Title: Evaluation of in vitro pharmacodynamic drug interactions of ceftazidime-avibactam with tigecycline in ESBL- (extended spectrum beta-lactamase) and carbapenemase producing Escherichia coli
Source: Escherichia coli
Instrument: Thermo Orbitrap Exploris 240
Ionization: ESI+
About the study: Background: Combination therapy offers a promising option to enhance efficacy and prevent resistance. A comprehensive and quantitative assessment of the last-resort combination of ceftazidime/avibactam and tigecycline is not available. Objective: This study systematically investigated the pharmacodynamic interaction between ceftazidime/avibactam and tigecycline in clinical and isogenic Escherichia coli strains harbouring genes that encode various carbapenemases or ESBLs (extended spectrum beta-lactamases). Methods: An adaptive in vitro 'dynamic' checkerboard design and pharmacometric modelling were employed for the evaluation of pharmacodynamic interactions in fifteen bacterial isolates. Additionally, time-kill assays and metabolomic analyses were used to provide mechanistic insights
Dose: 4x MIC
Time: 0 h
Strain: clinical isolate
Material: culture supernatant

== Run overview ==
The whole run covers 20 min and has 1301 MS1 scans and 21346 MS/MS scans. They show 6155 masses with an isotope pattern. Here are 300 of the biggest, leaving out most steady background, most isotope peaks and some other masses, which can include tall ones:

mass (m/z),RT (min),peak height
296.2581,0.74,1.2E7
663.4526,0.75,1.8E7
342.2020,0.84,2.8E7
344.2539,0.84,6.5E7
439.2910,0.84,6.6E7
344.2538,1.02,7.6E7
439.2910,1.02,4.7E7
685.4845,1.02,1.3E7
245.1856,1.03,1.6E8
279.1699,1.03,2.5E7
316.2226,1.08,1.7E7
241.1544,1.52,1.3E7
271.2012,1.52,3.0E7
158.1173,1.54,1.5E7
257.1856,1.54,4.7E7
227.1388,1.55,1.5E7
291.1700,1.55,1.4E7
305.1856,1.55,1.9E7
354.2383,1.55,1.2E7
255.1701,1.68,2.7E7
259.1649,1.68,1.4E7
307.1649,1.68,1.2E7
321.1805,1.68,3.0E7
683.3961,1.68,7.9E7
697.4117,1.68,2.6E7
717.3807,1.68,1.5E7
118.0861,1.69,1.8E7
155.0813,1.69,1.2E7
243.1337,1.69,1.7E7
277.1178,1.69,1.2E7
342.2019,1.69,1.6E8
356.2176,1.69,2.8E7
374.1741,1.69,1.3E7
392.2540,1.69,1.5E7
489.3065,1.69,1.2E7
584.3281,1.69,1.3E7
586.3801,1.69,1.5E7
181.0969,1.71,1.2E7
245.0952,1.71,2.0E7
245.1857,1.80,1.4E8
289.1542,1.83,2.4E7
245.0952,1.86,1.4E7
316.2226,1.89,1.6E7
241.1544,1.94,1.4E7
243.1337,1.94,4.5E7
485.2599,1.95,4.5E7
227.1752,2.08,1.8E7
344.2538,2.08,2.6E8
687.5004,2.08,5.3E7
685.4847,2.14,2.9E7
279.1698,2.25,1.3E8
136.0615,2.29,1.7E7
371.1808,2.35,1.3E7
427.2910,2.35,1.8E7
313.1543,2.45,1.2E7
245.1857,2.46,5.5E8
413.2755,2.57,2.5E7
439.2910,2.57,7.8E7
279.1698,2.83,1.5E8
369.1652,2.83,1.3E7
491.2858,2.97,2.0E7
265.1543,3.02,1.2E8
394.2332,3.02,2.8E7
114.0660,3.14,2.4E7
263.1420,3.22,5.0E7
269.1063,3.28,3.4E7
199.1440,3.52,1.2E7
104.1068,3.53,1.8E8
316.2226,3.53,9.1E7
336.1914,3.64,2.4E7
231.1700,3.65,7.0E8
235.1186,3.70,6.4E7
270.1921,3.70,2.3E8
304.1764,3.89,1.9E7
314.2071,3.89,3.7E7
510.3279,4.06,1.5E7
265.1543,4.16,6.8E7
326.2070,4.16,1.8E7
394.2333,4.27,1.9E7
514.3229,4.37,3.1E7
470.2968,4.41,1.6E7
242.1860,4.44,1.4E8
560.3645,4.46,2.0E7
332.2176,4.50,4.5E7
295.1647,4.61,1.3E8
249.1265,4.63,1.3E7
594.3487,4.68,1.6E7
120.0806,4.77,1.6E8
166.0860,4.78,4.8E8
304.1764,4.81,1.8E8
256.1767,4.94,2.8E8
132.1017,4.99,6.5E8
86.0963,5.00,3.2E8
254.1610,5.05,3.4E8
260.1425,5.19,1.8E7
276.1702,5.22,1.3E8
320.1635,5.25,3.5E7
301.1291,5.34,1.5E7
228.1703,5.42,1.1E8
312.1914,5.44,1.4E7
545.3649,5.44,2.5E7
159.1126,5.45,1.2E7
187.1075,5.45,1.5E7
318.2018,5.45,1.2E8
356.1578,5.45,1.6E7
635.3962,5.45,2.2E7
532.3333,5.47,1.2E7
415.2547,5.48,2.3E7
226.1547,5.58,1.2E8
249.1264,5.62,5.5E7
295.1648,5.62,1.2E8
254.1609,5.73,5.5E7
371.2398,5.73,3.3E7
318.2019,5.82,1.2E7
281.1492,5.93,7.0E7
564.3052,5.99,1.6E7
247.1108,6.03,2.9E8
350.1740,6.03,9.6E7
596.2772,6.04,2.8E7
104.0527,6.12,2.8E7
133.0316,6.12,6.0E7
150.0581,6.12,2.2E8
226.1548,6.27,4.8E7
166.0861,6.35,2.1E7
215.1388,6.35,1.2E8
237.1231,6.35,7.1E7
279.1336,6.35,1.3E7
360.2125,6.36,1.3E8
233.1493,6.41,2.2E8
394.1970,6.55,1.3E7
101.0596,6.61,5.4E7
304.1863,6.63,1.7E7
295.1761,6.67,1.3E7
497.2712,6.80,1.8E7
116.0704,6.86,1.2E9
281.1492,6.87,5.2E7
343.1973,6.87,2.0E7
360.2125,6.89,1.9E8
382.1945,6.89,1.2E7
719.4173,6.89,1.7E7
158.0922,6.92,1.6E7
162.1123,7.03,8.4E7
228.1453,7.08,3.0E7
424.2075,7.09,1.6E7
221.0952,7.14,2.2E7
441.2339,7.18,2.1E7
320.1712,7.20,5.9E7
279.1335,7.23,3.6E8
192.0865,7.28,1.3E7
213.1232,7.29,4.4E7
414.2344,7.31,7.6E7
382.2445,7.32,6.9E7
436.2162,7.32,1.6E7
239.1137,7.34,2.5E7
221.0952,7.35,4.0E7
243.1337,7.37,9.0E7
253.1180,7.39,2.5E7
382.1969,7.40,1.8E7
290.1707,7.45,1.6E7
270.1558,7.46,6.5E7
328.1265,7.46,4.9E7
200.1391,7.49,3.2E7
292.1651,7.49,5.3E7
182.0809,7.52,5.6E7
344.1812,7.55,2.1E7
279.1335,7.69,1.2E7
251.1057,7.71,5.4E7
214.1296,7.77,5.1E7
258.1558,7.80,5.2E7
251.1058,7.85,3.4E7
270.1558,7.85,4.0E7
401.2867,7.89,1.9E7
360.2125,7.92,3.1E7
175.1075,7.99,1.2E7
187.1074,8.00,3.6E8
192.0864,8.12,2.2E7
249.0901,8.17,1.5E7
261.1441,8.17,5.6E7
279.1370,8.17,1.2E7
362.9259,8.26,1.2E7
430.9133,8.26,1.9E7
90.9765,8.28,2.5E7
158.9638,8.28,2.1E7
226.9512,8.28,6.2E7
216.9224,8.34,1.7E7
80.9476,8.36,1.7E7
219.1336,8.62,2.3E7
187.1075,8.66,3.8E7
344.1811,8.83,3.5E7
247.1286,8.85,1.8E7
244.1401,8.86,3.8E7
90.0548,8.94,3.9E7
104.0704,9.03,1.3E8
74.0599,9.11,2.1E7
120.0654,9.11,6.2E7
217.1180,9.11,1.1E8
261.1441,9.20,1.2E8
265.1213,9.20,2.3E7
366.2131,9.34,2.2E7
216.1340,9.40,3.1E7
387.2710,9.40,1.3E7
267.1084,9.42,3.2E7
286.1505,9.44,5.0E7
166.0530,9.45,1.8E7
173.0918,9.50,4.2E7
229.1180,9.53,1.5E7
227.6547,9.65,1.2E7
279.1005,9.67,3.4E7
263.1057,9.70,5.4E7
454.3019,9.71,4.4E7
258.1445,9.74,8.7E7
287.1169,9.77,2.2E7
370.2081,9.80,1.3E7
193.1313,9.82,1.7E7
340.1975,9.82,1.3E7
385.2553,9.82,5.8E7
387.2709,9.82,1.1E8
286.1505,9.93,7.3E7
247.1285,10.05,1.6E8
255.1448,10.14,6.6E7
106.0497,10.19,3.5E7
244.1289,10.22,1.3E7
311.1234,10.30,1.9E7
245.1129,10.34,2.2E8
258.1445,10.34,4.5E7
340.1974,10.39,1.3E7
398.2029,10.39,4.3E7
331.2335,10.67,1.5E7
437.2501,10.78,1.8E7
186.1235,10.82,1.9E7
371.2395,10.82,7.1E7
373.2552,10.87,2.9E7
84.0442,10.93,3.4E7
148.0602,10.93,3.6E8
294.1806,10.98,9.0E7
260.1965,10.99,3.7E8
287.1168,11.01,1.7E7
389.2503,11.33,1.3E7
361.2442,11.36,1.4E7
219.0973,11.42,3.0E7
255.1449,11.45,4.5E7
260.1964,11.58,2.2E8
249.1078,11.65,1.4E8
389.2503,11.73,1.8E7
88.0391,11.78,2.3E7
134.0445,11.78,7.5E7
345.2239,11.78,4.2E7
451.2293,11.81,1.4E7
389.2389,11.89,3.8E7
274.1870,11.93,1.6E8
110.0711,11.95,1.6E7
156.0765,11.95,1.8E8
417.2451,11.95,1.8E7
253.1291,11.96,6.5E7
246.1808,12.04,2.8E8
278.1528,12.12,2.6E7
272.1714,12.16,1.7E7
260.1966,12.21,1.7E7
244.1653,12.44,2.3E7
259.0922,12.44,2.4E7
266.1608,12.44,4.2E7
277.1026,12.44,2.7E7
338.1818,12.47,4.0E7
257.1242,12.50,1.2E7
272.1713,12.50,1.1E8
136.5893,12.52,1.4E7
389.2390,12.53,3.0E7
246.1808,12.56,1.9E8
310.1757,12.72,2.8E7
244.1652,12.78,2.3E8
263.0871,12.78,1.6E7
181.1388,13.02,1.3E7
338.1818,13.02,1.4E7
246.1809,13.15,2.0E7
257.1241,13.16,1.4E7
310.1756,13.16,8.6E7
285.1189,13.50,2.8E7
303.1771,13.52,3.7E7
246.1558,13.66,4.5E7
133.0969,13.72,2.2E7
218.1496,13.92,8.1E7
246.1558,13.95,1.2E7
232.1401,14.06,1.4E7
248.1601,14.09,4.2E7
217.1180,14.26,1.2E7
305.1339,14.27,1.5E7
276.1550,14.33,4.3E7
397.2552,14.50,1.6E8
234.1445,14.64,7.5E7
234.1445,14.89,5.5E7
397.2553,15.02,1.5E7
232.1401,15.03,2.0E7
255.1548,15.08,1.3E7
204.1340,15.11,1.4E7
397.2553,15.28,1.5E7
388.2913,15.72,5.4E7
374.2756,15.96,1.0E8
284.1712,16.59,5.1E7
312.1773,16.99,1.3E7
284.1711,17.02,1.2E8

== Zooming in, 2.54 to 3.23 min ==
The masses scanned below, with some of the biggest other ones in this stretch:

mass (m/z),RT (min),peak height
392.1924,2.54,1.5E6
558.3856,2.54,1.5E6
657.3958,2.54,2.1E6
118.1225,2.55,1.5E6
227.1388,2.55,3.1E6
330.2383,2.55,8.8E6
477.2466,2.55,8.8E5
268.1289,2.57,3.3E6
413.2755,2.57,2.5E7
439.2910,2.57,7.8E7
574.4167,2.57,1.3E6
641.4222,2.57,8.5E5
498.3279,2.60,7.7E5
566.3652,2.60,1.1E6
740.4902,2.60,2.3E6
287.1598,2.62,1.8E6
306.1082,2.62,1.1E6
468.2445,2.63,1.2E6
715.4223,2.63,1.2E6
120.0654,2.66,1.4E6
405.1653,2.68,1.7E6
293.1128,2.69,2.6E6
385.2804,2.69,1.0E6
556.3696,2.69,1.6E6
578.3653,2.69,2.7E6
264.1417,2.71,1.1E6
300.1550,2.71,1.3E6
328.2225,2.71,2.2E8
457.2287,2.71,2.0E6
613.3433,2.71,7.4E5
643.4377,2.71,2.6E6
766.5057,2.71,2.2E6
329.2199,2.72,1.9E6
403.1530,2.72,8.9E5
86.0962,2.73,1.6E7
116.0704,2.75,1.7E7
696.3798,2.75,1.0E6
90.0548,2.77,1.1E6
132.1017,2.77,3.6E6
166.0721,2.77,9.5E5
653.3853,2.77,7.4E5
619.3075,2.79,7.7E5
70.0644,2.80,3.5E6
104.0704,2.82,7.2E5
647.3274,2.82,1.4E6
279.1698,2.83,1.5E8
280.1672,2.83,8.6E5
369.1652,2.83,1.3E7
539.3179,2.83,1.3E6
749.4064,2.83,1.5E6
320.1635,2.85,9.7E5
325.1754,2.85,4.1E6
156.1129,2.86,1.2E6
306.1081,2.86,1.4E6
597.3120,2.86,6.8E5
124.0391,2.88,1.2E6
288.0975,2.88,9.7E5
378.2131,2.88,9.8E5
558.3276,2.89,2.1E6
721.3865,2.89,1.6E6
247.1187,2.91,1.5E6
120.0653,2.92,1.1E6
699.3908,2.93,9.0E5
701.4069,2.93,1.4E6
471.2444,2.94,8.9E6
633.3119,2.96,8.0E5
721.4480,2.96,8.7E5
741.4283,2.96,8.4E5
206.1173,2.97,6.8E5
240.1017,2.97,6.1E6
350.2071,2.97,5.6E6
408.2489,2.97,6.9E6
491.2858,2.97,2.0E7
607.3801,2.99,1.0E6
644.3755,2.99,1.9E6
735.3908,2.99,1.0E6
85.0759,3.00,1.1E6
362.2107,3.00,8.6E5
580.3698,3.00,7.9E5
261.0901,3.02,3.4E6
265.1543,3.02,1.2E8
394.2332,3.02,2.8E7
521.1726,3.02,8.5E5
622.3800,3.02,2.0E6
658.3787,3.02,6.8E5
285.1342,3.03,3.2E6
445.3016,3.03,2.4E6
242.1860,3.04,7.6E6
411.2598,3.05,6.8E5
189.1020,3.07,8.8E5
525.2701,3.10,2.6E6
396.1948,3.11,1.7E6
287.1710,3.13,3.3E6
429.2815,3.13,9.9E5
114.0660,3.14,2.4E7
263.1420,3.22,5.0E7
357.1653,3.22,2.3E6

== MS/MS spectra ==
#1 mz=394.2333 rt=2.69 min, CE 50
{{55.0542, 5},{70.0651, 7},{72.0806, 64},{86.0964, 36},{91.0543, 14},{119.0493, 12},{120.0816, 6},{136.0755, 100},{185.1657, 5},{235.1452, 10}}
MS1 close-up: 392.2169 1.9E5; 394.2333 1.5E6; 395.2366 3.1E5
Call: Tentatively Tyr-Val-Leu, CC(C)CC(NC(=O)C(NC(=O)C(N)Cc1ccc(O)cc1)C(C)C)C(=O)O or a related isomer (C20H31N3O5, [M+H]+). Confidence 0.52.
Peak assignments: 55.0542: C4H7+; 70.0651: C4H8N+; 72.0806: C4H10N+; 86.0964: C5H12N+; 91.0543: C7H7+; 119.0493: C8H7O+; 120.0816: C8H10N+; 136.0755: C8H10NO+
Structure candidates for C20H31N3O5 [M+H]+, most likely first: Tyr-Val-Leu, CC(C)CC(NC(=O)C(NC(=O)C(N)Cc1ccc(O)cc1)C(C)C)C(=O)O 0.25; Tyr-Val-Ile, CCC(C)C(NC(=O)C(NC(=O)C(N)Cc1ccc(O)cc1)C(C)C)C(=O)O 0.07; not listed 0.68

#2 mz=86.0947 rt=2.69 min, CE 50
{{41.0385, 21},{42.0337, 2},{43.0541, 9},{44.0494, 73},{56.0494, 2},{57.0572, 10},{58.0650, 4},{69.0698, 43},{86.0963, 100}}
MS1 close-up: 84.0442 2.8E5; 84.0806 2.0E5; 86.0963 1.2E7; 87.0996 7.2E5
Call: C5H12N+; most likely C5H11N as [M+H]+. No structure assigned. Confidence 0.83.
Peak assignments: 41.0385: C3H5+ loss of C2H7N; 43.0541: C3H7+ loss of C2H5N; 44.0494: C2H6N+ loss of C3H6; 58.0650: C3H8N+ loss of C2H4; 69.0698: C5H9+ loss of NH3; 86.0963: C5H12N+ precursor
Structure candidates for C5H11N [M+H]+, most likely first: Piperidine, C1CCNCC1 0.11; not listed 0.89

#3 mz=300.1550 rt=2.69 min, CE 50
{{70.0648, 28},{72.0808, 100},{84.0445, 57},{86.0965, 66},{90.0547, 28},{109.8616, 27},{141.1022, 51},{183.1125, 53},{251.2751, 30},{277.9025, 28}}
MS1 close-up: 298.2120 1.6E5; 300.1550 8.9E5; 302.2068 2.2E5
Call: C13H22N3O5+; most likely C13H21N3O5 as [M+H]+. No structure assigned. Confidence 0.72.
Peak assignments: 70.0648: C4H8N+; 72.0808: C4H10N+; 84.0445: C4H6NO+; 86.0965: C5H12N+; 90.0547: C3H8NO2+; 141.1022: C7H13N2O+; 183.1125: C9H15N2O2+
Structure candidates for C13H21N3O5 [M+H]+, most likely first: CC(NC(=O)C(NC(=O)C1CCC(=O)N1)C(C)C)C(=O)O (in silico) 0.16; CC(NC(=O)C1CCC(=O)N1)C(=O)NC(C(=O)O)C(C)C (in silico) 0.03; not listed 0.81

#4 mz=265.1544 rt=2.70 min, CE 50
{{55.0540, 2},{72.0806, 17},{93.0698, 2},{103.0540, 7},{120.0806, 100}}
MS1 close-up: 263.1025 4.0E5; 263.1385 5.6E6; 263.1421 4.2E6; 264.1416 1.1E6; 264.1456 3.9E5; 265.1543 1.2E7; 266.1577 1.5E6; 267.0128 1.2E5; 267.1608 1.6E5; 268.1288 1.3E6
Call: Likely Phenylalanylvaline, CC(C)C(NC(=O)C(N)Cc1ccccc1)C(=O)O or a close isomer (C14H20N2O3, [M+H]+). Confidence 0.79. Likely class: Carboxylic acids and derivatives.
Peak assignments: 72.0806: C4H10N+; 103.0540: C8H7+; 120.0806: C8H10N+

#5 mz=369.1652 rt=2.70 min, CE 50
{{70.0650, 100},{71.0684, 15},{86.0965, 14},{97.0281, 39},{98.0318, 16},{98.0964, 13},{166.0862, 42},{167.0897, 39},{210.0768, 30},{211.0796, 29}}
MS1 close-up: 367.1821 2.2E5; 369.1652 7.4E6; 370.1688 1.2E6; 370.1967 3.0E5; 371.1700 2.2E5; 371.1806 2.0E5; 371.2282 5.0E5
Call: C17H25N2O7+; most likely C17H24N2O7 as [M+H]+. No structure assigned. This scan alone may not settle the call. Confidence 0.87.
Peak assignments: 70.0650: C4H8N+; 86.0965: C5H12N+; 97.0281: C5H5O2+; 98.0964: C6H12N+; 166.0862: C9H12NO2+; 210.0768: C10H12NO4+

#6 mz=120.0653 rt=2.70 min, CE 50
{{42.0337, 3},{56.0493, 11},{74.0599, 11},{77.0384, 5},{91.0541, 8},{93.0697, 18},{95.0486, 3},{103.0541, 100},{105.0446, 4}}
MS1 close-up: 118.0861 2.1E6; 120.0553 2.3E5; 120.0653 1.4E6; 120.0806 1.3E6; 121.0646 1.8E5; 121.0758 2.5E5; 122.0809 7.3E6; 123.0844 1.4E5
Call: The ion is C4H10NO3+. The spectrum may be mixed.

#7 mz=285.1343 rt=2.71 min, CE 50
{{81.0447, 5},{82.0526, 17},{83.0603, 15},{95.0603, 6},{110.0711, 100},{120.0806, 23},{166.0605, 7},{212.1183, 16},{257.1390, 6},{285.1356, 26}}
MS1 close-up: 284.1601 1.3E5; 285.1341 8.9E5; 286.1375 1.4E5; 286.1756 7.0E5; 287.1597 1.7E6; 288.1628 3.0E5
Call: Likely CYCLO(-HIS-PHE), O=C1NC(Cc2cnc[nH]2)C(=O)NC1Cc1ccccc1 or a close isomer (C15H16N4O2, [M+H]+). Confidence 0.70.
Peak assignments: 81.0447: C4H5N2+; 83.0603: C4H7N2+; 95.0603: C5H7N2+; 110.0711: C5H8N3+; 120.0806: C8H10N+; 166.0605: C7H8N3O2+; 212.1183: C13H14N3+ loss of C2H3NO2; 257.1390: C14H17N4O+ loss of CO; 285.1356: C15H17N4O2+ precursor

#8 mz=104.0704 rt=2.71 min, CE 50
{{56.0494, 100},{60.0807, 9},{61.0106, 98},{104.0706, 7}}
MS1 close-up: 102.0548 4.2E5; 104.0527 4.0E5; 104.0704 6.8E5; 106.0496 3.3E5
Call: C4H10NO2+; most likely C4H9NO2 as [M+H]+. No structure assigned. Confidence 0.84.
Peak assignments: 56.0494: C3H6N+ loss of CH4O2; 60.0807: C3H10N+ loss of CO2; 104.0706: C4H10NO2+ precursor
Structure candidates for C4H9NO2 [M+H]+, most likely first: (3-aminooxetan-3-yl)methanol, NC1(CO)COC1 0.11; not listed 0.89

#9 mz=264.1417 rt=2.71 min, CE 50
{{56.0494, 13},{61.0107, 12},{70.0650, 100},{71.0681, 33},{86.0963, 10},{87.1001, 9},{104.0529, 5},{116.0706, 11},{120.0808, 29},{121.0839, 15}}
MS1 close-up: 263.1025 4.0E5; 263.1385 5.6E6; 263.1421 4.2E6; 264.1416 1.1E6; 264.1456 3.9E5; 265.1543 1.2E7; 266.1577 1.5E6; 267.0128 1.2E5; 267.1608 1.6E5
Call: Best ion formula, uncertain: C14H19N2O3+. The selected precursor is its M+1 isotope peak. Confidence 0.79.

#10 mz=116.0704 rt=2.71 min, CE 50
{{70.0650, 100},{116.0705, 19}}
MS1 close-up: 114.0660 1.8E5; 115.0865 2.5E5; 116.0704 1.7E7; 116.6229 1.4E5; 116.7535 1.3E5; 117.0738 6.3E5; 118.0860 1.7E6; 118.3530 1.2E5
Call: C5H10NO2+; most likely C5H9NO2 as [M+H]+. No structure assigned. Confidence 0.78. Likely class: Carboxylic acids and derivatives. This scan alone may not settle the call.
Peak assignments: 70.0650: C4H8N+ loss of CH2O2; 116.0705: C5H10NO2+ precursor
Structure candidates for C5H9NO2 [M+H]+, most likely first: Proline, O=C(O)C1CCCN1 0.33; not listed 0.67

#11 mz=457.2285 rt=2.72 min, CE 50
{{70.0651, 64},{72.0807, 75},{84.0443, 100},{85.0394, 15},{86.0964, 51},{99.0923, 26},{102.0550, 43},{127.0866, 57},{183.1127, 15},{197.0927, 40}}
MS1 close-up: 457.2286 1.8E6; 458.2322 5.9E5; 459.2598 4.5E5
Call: Tentative formulas, best first: C20H33N4O8+ 0.54. Top candidate: [M+H]+ of C20H32N4O8. If C20H33N4O8+: fragments: 197.0927 C9H13N2O3+, 183.1127 C9H15N2O2+, 127.0866 C6H11N2O+, 102.0550 C4H8NO2+, 99.0923 C5H11N2+, 86.0964 C5H12N+, 85.0394 C3H5N2O+, 84.0443 C4H6NO+, 72.0807 C4H10N+, 70.0651 C4H8N+.

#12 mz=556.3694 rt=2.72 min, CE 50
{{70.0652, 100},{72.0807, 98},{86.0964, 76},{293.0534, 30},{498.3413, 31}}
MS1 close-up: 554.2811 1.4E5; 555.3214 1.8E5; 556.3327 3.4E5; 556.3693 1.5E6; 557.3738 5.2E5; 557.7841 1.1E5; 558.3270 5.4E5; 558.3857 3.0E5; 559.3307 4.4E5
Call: Best ion formula, uncertain: C27H50N5O7+. This scan alone may not settle the call. Confidence 0.70.
Peak assignments: 70.0652: C4H8N+; 72.0807: C4H10N+; 86.0964: C5H12N+

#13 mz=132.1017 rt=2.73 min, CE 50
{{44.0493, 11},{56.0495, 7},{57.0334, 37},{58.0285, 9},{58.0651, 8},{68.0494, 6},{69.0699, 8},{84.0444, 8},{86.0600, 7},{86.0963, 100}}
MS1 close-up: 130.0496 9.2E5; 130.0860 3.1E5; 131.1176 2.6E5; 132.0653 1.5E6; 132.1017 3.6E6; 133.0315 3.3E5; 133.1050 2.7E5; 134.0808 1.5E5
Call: Likely Leucine, CC(C)CC(N)C(=O)O or a close isomer (C6H13NO2, [M+H]+). Confidence 0.83.
Peak assignments: 44.0493: C2H6N+ loss of C4H8O2; 56.0495: C3H6N+ loss of C3H8O2; 57.0334: C3H5O+ loss of C3H9NO; 58.0285: C2H4NO+ loss of C4H10O; 58.0651: C3H8N+ loss of C3H6O2; 68.0494: C4H6N+; 69.0699: C5H9+ loss of CH5NO2; 84.0444: C4H6NO+; 86.0600: C4H8NO+ loss of C2H6O; 86.0963: C5H12N+ loss of CH2O2

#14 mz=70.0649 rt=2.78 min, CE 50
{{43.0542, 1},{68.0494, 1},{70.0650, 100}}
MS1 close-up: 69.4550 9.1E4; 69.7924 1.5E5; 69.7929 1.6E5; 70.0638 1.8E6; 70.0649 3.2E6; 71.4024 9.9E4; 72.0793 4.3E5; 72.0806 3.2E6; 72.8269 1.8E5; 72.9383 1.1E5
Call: The ion is C4H8N+. Possibly formed in the source. Confidence 0.99.
Peak assignments: 43.0542: C3H7+ loss of HCN; 70.0650: C4H8N+ precursor

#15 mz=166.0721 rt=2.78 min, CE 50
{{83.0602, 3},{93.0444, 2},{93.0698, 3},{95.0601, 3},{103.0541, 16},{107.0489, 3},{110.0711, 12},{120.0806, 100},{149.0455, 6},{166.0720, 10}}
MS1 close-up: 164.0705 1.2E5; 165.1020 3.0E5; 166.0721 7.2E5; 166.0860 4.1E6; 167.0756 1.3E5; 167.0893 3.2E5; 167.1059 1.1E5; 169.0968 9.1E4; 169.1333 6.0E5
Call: Best ion formula, uncertain: C6H8N5O+. Much of the strong signal is not assigned to this ion. The spectrum may be mixed.

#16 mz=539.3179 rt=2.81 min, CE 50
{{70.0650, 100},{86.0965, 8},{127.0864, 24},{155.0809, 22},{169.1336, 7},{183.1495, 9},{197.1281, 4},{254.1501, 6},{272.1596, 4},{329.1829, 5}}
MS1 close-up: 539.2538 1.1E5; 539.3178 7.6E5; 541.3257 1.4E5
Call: Tentatively CCC(C)C(NC(=O)C1CCCN1C(=O)CN)C(=O)NCC(=O)N1CCCC1C(=O)NC(C(=O)O)C(C)C or a related isomer (C25H42N6O7, [M+H]+). Confidence 0.51.
Peak assignments: 70.0650: C4H8N+; 86.0965: C5H12N+; 127.0864: C6H11N2O+; 155.0809: C7H11N2O2+; 169.1336: C9H17N2O+; 183.1495: C10H19N2O+; 197.1281: C10H17N2O2+; 254.1501: C12H20N3O3+
Structure candidates for C25H42N6O7 [M+H]+, most likely first: CCC(C)C(NC(=O)C1CCCN1C(=O)CN)C(=O)NCC(=O)N1CCCC1C(=O)NC(C(=O)O)C(C)C 0.17; CC(C)CC(NC(=O)C1CCCN1C(=O)CN)C(=O)NCC(=O)N1CCCC1C(=O)NC(C(=O)O)C(C)C (in silico) 0.05; not listed 0.78

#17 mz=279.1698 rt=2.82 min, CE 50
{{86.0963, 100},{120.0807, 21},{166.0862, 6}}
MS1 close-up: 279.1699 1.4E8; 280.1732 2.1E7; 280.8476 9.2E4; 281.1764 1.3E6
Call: Tentatively H-Leu-Phe-OH, CC(C)CC(N)C(=O)NC(Cc1ccccc1)C(=O)O or a related isomer (C15H22N2O3, [M+H]+). Confidence 0.53. Likely class: Carboxylic acids and derivatives.
Peak assignments: 86.0963: C5H12N+; 120.0807: C8H10N+; 166.0862: C9H12NO2+

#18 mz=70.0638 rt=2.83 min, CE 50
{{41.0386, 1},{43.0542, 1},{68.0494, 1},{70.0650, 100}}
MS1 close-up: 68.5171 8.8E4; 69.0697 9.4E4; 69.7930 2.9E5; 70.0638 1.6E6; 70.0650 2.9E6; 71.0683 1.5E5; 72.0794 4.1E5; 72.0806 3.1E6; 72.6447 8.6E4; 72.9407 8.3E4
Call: Best ion formula, uncertain: C4H8N+. Confidence 0.88.
Peak assignments: 41.0386: C3H5+ loss of CH3N; 43.0542: C3H7+ loss of HCN; 70.0650: C4H8N+ precursor

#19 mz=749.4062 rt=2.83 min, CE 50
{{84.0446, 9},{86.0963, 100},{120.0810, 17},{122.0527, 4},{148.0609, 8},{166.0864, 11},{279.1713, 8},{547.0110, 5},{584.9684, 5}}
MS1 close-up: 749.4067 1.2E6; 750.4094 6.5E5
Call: C36H57N6O11+; most likely C36H56N6O11 as [M+H]+. No structure assigned. Confidence 0.78.
Peak assignments: 84.0446: C4H6NO+; 86.0963: C5H12N+; 120.0810: C8H10N+; 166.0864: C9H12NO2+

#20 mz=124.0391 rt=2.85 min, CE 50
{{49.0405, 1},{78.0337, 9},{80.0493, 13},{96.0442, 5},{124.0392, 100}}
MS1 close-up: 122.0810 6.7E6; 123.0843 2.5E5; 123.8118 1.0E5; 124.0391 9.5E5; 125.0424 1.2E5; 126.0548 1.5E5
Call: Likely nicotinic acid, O=C(O)c1cccnc1 (C6H5NO2, [M+H]+). Confidence 0.88. Likely class: Pyridines and derivatives.
Peak assignments: 78.0337: C5H4N+ loss of CH2O2; 80.0493: C5H6N+ loss of CO2; 96.0442: C5H6NO+ loss of CO; 124.0392: C6H6NO2+ precursor
Structure candidates for C6H5NO2 [M+H]+, most likely first: nicotinic acid, O=C(O)c1cccnc1 0.88; not listed 0.12

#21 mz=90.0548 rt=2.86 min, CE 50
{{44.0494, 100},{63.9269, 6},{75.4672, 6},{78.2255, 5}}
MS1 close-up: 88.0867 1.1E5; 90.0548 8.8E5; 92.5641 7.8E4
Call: C3H8NO2+; most likely C3H7NO2 as [M+H]+. No structure assigned. This scan alone may not settle the call. Confidence 0.92.
Peak assignments: 44.0494: C2H6N+ loss of CH2O2
Structure candidates for C3H7NO2 [M+H]+, most likely first: Alanine, CC(N)C(=O)O 0.46; Sarcosine, CNCC(=O)O 0.12; not listed 0.42

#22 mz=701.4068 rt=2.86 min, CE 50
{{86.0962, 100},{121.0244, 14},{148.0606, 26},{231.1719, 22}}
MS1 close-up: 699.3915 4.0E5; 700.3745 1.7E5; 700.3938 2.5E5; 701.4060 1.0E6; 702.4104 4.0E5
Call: Best ion formula, uncertain: C32H57N6O11+. Confidence 0.66.
Peak assignments: 86.0962: C5H12N+; 121.0244: C2H5N2O4+; 148.0606: C5H10NO4+; 231.1719: C14H21N3+•

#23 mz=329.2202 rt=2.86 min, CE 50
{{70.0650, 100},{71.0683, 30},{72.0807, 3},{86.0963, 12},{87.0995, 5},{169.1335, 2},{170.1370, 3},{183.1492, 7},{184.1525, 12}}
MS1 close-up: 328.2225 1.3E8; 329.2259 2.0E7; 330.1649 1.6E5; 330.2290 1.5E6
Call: Fragments with one fitting formula: 86.0963 C5H12N+, 70.0650 C4H8N+. Possible markers: 70.0650 (proline immonium). The spectrum may be mixed.

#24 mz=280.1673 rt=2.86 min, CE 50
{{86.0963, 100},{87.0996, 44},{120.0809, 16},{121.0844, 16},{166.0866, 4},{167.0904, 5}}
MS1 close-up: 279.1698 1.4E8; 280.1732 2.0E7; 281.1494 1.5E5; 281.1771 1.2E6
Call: Fragments with one fitting formula: 120.0809 C8H10N+, 86.0963 C5H12N+. Possible markers: 120.0809 (phenylalanine immonium), 86.0963 (leucine or isoleucine immonium). The spectrum may be mixed.

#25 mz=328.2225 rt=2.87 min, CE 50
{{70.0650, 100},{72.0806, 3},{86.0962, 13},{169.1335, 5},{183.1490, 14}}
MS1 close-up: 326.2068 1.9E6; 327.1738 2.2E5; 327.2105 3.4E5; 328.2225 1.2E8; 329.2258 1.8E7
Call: C16H30N3O4+; most likely C16H29N3O4 as [M+H]+. No structure assigned. Confidence 0.91.
Peak assignments: 70.0650: C4H8N+; 86.0962: C5H12N+; 169.1335: C9H17N2O+; 183.1490: C10H19N2O+
Structure candidates for C16H29N3O4 [M+H]+, most likely first: Ile-Pro-Val, CCC(C)C(N)C(=O)N1CCCC1C(=O)NC(C(=O)O)C(C)C 0.28; Leu-Pro-Val, CC(C)CC(N)C(=O)N1CCCC1C(=O)NC(C(=O)O)C(C)C 0.10; CCC(C)C(NC(=O)C1CCCN1C(=O)C(N)C(C)C)C(=O)O 0.03; not listed 0.59

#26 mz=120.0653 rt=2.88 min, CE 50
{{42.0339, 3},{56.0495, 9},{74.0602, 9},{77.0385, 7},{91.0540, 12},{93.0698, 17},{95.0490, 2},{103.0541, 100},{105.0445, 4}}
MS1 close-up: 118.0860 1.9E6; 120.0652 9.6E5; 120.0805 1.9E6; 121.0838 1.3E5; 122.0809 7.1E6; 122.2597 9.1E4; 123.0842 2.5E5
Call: The ion is C4H10NO3+. The spectrum may be mixed.

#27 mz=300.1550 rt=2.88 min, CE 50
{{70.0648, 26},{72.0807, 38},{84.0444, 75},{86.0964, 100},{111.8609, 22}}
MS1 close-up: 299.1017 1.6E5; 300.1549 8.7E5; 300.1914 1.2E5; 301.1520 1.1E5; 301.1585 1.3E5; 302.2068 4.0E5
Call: Best ion formula, uncertain: C13H22N3O5+. Confidence 0.86.
Peak assignments: 70.0648: C4H8N+; 72.0807: C4H10N+; 84.0444: C4H6NO+; 86.0964: C5H12N+

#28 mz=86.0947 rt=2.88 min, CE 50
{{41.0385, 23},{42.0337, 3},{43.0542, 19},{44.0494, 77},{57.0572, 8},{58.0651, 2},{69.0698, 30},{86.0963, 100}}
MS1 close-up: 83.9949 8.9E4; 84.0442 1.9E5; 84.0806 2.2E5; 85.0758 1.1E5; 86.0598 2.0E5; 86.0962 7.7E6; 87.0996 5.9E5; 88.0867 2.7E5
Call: C5H12N+; most likely C5H11N as [M+H]+. No structure assigned. Confidence 0.83.
Peak assignments: 41.0385: C3H5+ loss of C2H7N; 42.0337: C2H4N+ loss of C3H8; 43.0542: C3H7+ loss of C2H5N; 44.0494: C2H6N+ loss of C3H6; 69.0698: C5H9+ loss of NH3; 86.0963: C5H12N+ precursor
Structure candidates for C5H11N [M+H]+, most likely first: Piperidine, C1CCNCC1 0.11; not listed 0.89

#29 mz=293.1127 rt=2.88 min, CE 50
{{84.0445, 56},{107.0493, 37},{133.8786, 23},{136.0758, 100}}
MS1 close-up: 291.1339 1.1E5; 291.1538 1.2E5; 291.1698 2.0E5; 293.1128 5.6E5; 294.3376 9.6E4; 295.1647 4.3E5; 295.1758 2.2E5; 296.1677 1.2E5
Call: The ion is C14H17N2O5+. Confidence 0.97.
Peak assignments: 84.0445: C4H6NO+; 107.0493: C7H7O+; 136.0758: C8H10NO+

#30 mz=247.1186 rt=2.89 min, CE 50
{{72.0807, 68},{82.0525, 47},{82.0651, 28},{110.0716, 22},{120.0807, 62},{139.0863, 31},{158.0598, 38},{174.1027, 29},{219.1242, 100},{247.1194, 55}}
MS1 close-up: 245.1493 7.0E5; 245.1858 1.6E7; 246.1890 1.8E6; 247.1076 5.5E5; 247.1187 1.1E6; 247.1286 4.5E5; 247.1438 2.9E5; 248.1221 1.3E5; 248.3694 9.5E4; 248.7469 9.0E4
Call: Best ion formula, uncertain: C12H15N4O2+. Confidence 0.54. The spectrum may be mixed.
Peak assignments: 72.0807: C4H10N+; 82.0651: C5H8N+; 110.0716: C5H8N3+; 120.0807: C8H10N+; 139.0863: C7H11N2O+; 158.0598: C10H8NO+ loss of C2H7N3O; 174.1027: C10H12N3+ loss of C2H3NO2; 219.1242: C11H15N4O+ loss of CO; 247.1194: C12H15N4O2+ precursor
Structure candidates for C12H14N4O2 [M+H]+, most likely first: O=C1NC(Cc2cnc[nH]2)C(=O)N2C=CCCC12 (in silico) 0.08; CC(C)C=c1[nH]c(=O)c(=Cc2c[nH]cn2)nc1O 0.03; not listed 0.89

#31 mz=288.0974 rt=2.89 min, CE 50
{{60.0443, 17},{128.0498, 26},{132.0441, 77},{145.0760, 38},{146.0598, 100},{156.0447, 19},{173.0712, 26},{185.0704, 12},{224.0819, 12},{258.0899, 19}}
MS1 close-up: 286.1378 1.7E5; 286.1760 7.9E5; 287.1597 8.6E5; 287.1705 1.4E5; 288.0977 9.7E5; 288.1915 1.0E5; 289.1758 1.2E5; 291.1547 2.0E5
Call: C14H14N3O4+; most likely C14H13N3O4 as [M+H]+. No structure assigned. Confidence 0.78.
Peak assignments: 60.0443: C2H6NO+; 128.0498: C9H6N+; 132.0441: C8H6NO+; 145.0760: C9H9N2+; 146.0598: C9H8NO+; 156.0447: C10H6NO+; 173.0712: C10H9N2O+; 185.0704: C11H9N2O+; 224.0819: C13H10N3O+ loss of CH2O2 + H2O

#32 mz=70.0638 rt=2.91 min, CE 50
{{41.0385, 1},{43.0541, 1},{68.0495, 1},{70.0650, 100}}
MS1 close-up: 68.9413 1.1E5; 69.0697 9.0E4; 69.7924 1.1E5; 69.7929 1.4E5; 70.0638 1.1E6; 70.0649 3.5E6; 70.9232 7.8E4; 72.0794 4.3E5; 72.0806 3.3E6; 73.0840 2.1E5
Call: Best ion formula, uncertain: C4H8N+. Confidence 0.88.
Peak assignments: 41.0385: C3H5+ loss of CH3N; 43.0541: C3H7+ loss of HCN; 70.0650: C4H8N+ precursor

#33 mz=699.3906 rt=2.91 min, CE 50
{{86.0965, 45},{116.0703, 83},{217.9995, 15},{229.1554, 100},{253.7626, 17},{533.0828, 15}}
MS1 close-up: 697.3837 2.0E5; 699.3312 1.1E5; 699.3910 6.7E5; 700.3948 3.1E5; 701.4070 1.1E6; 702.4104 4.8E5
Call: Fragments with one fitting formula: 116.0703 C5H10NO2+, 86.0965 C5H12N+. Possible markers: 86.0965 (leucine or isoleucine immonium).

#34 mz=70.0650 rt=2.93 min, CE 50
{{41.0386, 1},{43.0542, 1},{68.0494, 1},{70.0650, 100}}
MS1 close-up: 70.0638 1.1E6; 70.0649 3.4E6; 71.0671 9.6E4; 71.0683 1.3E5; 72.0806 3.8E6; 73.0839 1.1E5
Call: The ion is C4H8N+. Possibly formed in the source. Confidence 0.99.
Peak assignments: 41.0386: C3H5+ loss of CH3N; 43.0542: C3H7+ loss of HCN; 70.0650: C4H8N+ precursor

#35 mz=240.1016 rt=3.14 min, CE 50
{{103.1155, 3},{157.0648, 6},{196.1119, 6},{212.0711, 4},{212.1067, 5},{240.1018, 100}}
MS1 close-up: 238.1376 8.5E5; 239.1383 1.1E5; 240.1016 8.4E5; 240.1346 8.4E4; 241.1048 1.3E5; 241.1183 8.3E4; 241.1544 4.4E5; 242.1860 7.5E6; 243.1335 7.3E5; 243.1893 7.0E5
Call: The ion is C15H14NO2+. Confidence 0.95.
Peak assignments: 157.0648: C11H9O+ loss of C4H5NO; 196.1119: C14H14N+ loss of CO2; 212.0711: C13H10NO2+ loss of C2H4; 212.1067: C14H14NO+ loss of CO; 240.1018: C15H14NO2+ precursor
Structure candidates, most likely first: CCn1c2c(c3cc(C(=O)O)ccc31)CCCC2=O as [M+H-H2O]+ 0.15; O=C(O)c1c2c(nc3ccccc13)C1CCC2C1 as [M+H]+ 0.08; 4-(2,3-dihydro-1H-inden-5-yl)pyridine-3-carboxylic acid, O=C(O)c1cnccc1-c1ccc2c(c1)CCC2 as [M+H]+ 0.07; not listed 0.70

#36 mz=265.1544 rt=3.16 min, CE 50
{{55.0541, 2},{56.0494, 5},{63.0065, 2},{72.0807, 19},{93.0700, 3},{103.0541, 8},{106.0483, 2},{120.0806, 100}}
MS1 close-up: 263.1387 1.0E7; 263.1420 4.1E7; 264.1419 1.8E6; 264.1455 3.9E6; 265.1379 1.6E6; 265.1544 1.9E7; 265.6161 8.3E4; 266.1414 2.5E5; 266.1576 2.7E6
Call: Tentative: Phenylalanylvaline (C14H20N2O3, [M+H]+), CC(C)C(NC(=O)C(N)Cc1ccccc1)C(=O)O, or a close isomer. The isomer Valylphenylalanine (CC(C)C(N)C(=O)NC(Cc1ccccc1)C(=O)O) fits about as well.
Peak assignments: 56.0494: C3H6N+; 72.0807: C4H10N+; 103.0541: C8H7+; 120.0806: C8H10N+

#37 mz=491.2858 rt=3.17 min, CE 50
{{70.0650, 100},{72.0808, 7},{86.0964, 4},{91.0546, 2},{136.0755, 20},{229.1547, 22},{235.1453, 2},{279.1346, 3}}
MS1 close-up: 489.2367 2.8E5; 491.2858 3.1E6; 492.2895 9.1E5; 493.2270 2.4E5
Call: The ion is C25H39N4O6+. Confidence 1.00.
Peak assignments: 70.0650: C4H8N+; 72.0808: C4H10N+; 136.0755: C8H10NO+; 229.1547: C11H21N2O3+

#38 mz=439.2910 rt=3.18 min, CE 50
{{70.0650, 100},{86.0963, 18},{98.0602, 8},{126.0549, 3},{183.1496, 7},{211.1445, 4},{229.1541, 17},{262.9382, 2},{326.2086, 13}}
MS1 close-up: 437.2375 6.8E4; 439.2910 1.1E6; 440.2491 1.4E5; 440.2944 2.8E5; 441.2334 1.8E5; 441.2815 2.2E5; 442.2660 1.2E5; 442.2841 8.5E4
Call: C22H39N4O5+; most likely C22H38N4O5 as [M+H]+. No structure assigned. Confidence 1.00.
Peak assignments: 70.0650: C4H8N+; 86.0963: C5H12N+; 98.0602: C5H8NO+; 183.1496: C10H19N2O+; 211.1445: C11H19N2O2+; 229.1541: C11H21N2O3+; 326.2086: C18H30O5+•
Structure candidates for C22H38N4O5 [M+H]+, most likely first: CC(C)CC(N)C(=O)N1CCCC1C(=O)N1CCCC1C(=O)NC(CC(C)C)C(=O)O 0.04; CCC(C)C(NC(=O)C1CCCN1C(=O)C1CCCN1C(=O)C(N)CC(C)C)C(=O)O (in silico) 0.04; CCC(C)C(N)C(=O)N1CCCC1C(=O)N1CCCC1C(=O)NC(C(=O)O)C(C)CC (in silico) 0.03; CCC(C)C(N)C(=O)N1CCCC1C(=O)N1CCCC1C(=O)NC(CC(C)C)C(=O)O (in silico) 0.03; not listed 0.86

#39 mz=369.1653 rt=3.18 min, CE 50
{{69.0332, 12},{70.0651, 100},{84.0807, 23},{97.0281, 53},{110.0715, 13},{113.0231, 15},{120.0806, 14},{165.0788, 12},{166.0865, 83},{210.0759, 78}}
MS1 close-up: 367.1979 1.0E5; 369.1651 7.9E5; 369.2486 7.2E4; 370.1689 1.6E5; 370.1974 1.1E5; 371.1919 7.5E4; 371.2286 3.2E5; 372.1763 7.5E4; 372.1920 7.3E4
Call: C17H25N2O7+; most likely C17H24N2O7 as [M+H]+. No structure assigned. Confidence 0.93. Likely class: Carboxylic acids and derivatives.
Peak assignments: 69.0332: C4H5O+; 70.0651: C4H8N+; 84.0807: C5H10N+; 97.0281: C5H5O2+; 113.0231: C5H5O3+; 120.0806: C8H10N+; 165.0788: C9H11NO2+•; 166.0865: C9H12NO2+; 210.0759: C10H12NO4+

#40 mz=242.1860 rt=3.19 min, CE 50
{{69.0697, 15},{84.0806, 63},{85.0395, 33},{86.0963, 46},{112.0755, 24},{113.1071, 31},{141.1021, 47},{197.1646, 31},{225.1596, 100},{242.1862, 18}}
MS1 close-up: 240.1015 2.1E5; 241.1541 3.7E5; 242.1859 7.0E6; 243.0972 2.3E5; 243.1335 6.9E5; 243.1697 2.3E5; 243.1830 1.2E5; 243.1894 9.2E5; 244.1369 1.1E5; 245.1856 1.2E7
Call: C12H24N3O2+; most likely C12H23N3O2 as [M+H]+. No structure assigned. Confidence 0.74.
Peak assignments: 69.0697: C5H9+; 84.0806: C5H10N+; 85.0395: C3H5N2O+; 86.0963: C5H12N+; 112.0755: C6H10NO+; 113.1071: C6H13N2+; 141.1021: C7H13N2O+; 197.1646: C11H21N2O+ loss of CH3NO; 225.1596: C12H21N2O2+ loss of NH3; 242.1862: C12H24N3O2+ precursor
Structure candidates for C12H23N3O2 [M+H]+, most likely first: 3-(4-aminobutyl)-6-(2-methylpropyl)piperazine-2,5-dione, CC(C)CC1NC(=O)C(CCCCN)NC1=O 0.34; 3-(4-aminobutyl)-6-[(2S)-butan-2-yl]piperazine-2,5-dione, CCC(C)C1NC(=O)C(CCCCN)NC1=O (in silico) 0.12; not listed 0.54

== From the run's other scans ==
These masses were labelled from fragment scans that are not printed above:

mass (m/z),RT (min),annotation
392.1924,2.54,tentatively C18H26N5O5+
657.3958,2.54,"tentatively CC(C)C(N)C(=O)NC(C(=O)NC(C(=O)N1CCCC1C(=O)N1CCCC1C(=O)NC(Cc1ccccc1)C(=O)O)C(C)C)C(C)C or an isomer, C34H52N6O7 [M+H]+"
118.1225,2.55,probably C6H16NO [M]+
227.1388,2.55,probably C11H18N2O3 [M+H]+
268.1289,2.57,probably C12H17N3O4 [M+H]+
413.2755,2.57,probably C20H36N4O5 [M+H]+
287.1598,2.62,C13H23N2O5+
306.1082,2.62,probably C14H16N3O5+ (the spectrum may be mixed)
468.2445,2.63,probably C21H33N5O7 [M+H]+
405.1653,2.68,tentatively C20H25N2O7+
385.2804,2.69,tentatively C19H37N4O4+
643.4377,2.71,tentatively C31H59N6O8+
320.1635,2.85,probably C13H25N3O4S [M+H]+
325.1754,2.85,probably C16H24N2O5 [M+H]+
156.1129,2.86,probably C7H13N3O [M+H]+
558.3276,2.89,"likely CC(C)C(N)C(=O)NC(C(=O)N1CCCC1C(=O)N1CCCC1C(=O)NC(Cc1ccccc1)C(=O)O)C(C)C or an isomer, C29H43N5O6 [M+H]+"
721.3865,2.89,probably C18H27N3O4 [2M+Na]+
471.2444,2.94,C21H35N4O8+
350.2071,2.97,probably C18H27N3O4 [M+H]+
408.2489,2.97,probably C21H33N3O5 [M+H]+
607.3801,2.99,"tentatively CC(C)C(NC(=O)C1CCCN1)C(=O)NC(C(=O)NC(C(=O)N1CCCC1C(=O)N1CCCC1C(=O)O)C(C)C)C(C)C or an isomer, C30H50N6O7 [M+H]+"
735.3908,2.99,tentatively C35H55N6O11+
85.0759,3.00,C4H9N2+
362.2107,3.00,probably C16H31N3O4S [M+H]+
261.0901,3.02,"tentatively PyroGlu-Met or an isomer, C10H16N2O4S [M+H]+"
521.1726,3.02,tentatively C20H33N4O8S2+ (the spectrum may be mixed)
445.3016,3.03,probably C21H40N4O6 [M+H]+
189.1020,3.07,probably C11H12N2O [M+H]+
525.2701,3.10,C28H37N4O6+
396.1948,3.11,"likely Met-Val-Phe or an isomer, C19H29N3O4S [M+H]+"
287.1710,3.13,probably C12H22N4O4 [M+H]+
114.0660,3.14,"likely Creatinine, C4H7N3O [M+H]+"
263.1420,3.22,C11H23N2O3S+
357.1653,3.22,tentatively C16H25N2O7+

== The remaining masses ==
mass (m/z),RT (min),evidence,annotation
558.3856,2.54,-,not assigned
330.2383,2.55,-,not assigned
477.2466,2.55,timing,probably [M+K]+ of the molecule that gives 439.2910 (C22H38N4O5)
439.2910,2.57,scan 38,probably C22H38N4O5 [M+H]+
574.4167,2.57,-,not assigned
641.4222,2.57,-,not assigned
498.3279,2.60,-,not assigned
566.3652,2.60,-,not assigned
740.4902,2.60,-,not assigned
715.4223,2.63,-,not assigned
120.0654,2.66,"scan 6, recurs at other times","probably C4H10NO3+ (the spectrum may be mixed) (perhaps background, or a peak's tail)"
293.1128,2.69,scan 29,C14H17N2O5+
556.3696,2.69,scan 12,tentatively C27H50N5O7+
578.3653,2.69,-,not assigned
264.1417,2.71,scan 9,perhaps an isotope peak of C14H19N2O3+
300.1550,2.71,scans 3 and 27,probably C13H21N3O5 [M+H]+
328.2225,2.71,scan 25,probably C16H29N3O4 [M+H]+
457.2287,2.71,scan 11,not assigned
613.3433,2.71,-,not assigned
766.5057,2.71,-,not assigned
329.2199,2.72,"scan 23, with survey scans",probably an isotope peak of 328.2225
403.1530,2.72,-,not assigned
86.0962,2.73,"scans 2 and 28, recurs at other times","probably C5H11N [M+H]+ (perhaps background, or a peak's tail)"
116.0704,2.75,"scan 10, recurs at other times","probably C5H9NO2 [M+H]+ (perhaps background, or a peak's tail)"
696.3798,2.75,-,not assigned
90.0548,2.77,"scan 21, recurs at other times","probably C3H7NO2 [M+H]+ (perhaps background, or a peak's tail)"
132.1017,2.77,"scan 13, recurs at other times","likely Leucine or an isomer, C6H13NO2 [M+H]+ (perhaps background, or a peak's tail)"
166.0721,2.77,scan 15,tentatively C6H8N5O+ (the spectrum may be mixed)
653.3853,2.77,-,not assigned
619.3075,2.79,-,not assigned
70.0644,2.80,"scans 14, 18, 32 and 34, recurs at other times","C4H8N+ (perhaps background, or a peak's tail)"
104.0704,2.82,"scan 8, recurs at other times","probably C4H9NO2 [M+H]+ (perhaps background, or a peak's tail)"
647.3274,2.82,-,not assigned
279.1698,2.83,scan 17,"tentatively H-Leu-Phe-OH or an isomer, C15H22N2O3 [M+H]+"
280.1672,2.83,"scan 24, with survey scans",probably an isotope peak of 279.1698
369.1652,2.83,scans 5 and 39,probably C17H24N2O7 [M+H]+
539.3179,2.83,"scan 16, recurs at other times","tentatively CCC(C)C(NC(=O)C1CCCN1C(=O)CN)C(=O)NCC(=O)N1CCCC1C(=O)NC(C(=O)O)C(C)C or an isomer, C25H42N6O7 [M+H]+ (perhaps background, or a peak's tail)"
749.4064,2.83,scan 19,probably C36H56N6O11 [M+H]+
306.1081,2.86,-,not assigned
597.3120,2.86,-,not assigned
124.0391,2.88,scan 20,"likely nicotinic acid, C6H5NO2 [M+H]+"
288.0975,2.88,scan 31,probably C14H13N3O4 [M+H]+
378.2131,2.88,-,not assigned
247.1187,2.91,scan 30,tentatively C12H15N4O2+ (the spectrum may be mixed)
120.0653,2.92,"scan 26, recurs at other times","probably C4H10NO3+ (the spectrum may be mixed) (perhaps background, or a peak's tail)"
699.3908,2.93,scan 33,not assigned
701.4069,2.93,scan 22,tentatively C32H57N6O11+
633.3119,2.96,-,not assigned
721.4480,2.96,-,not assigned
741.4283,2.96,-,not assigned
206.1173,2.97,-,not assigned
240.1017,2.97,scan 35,C15H14NO2+
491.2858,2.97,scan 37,C25H39N4O6+
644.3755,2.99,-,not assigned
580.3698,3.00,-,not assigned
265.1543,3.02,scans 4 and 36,"likely Phenylalanylvaline or an isomer, C14H20N2O3 [M+H]+"
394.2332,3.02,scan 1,"tentatively Tyr-Val-Leu or an isomer, C20H31N3O5 [M+H]+"
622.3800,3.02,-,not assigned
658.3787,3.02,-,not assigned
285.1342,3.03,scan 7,"likely CYCLO(-HIS-PHE) or an isomer, C15H16N4O2 [M+H]+"
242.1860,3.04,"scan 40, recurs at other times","probably C12H23N3O2 [M+H]+ (perhaps background, or a peak's tail)"
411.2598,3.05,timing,probably [M+NH4]+ of the molecule that gives 394.2332 (tentatively Tyr-Val-Leu or an isomer)
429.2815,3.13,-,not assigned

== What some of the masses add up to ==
- At 2.57 min, 2 masses probably come from one molecule, C22H38N4O5: 439.2910 [M+H]+ and 477.2466 [M+K]+.
- At 3.02 min, 2 masses probably come from one molecule, tentatively Tyr-Val-Leu or an isomer (C20H31N3O5): 394.2332 [M+H]+ and 411.2598 [M+NH4]+.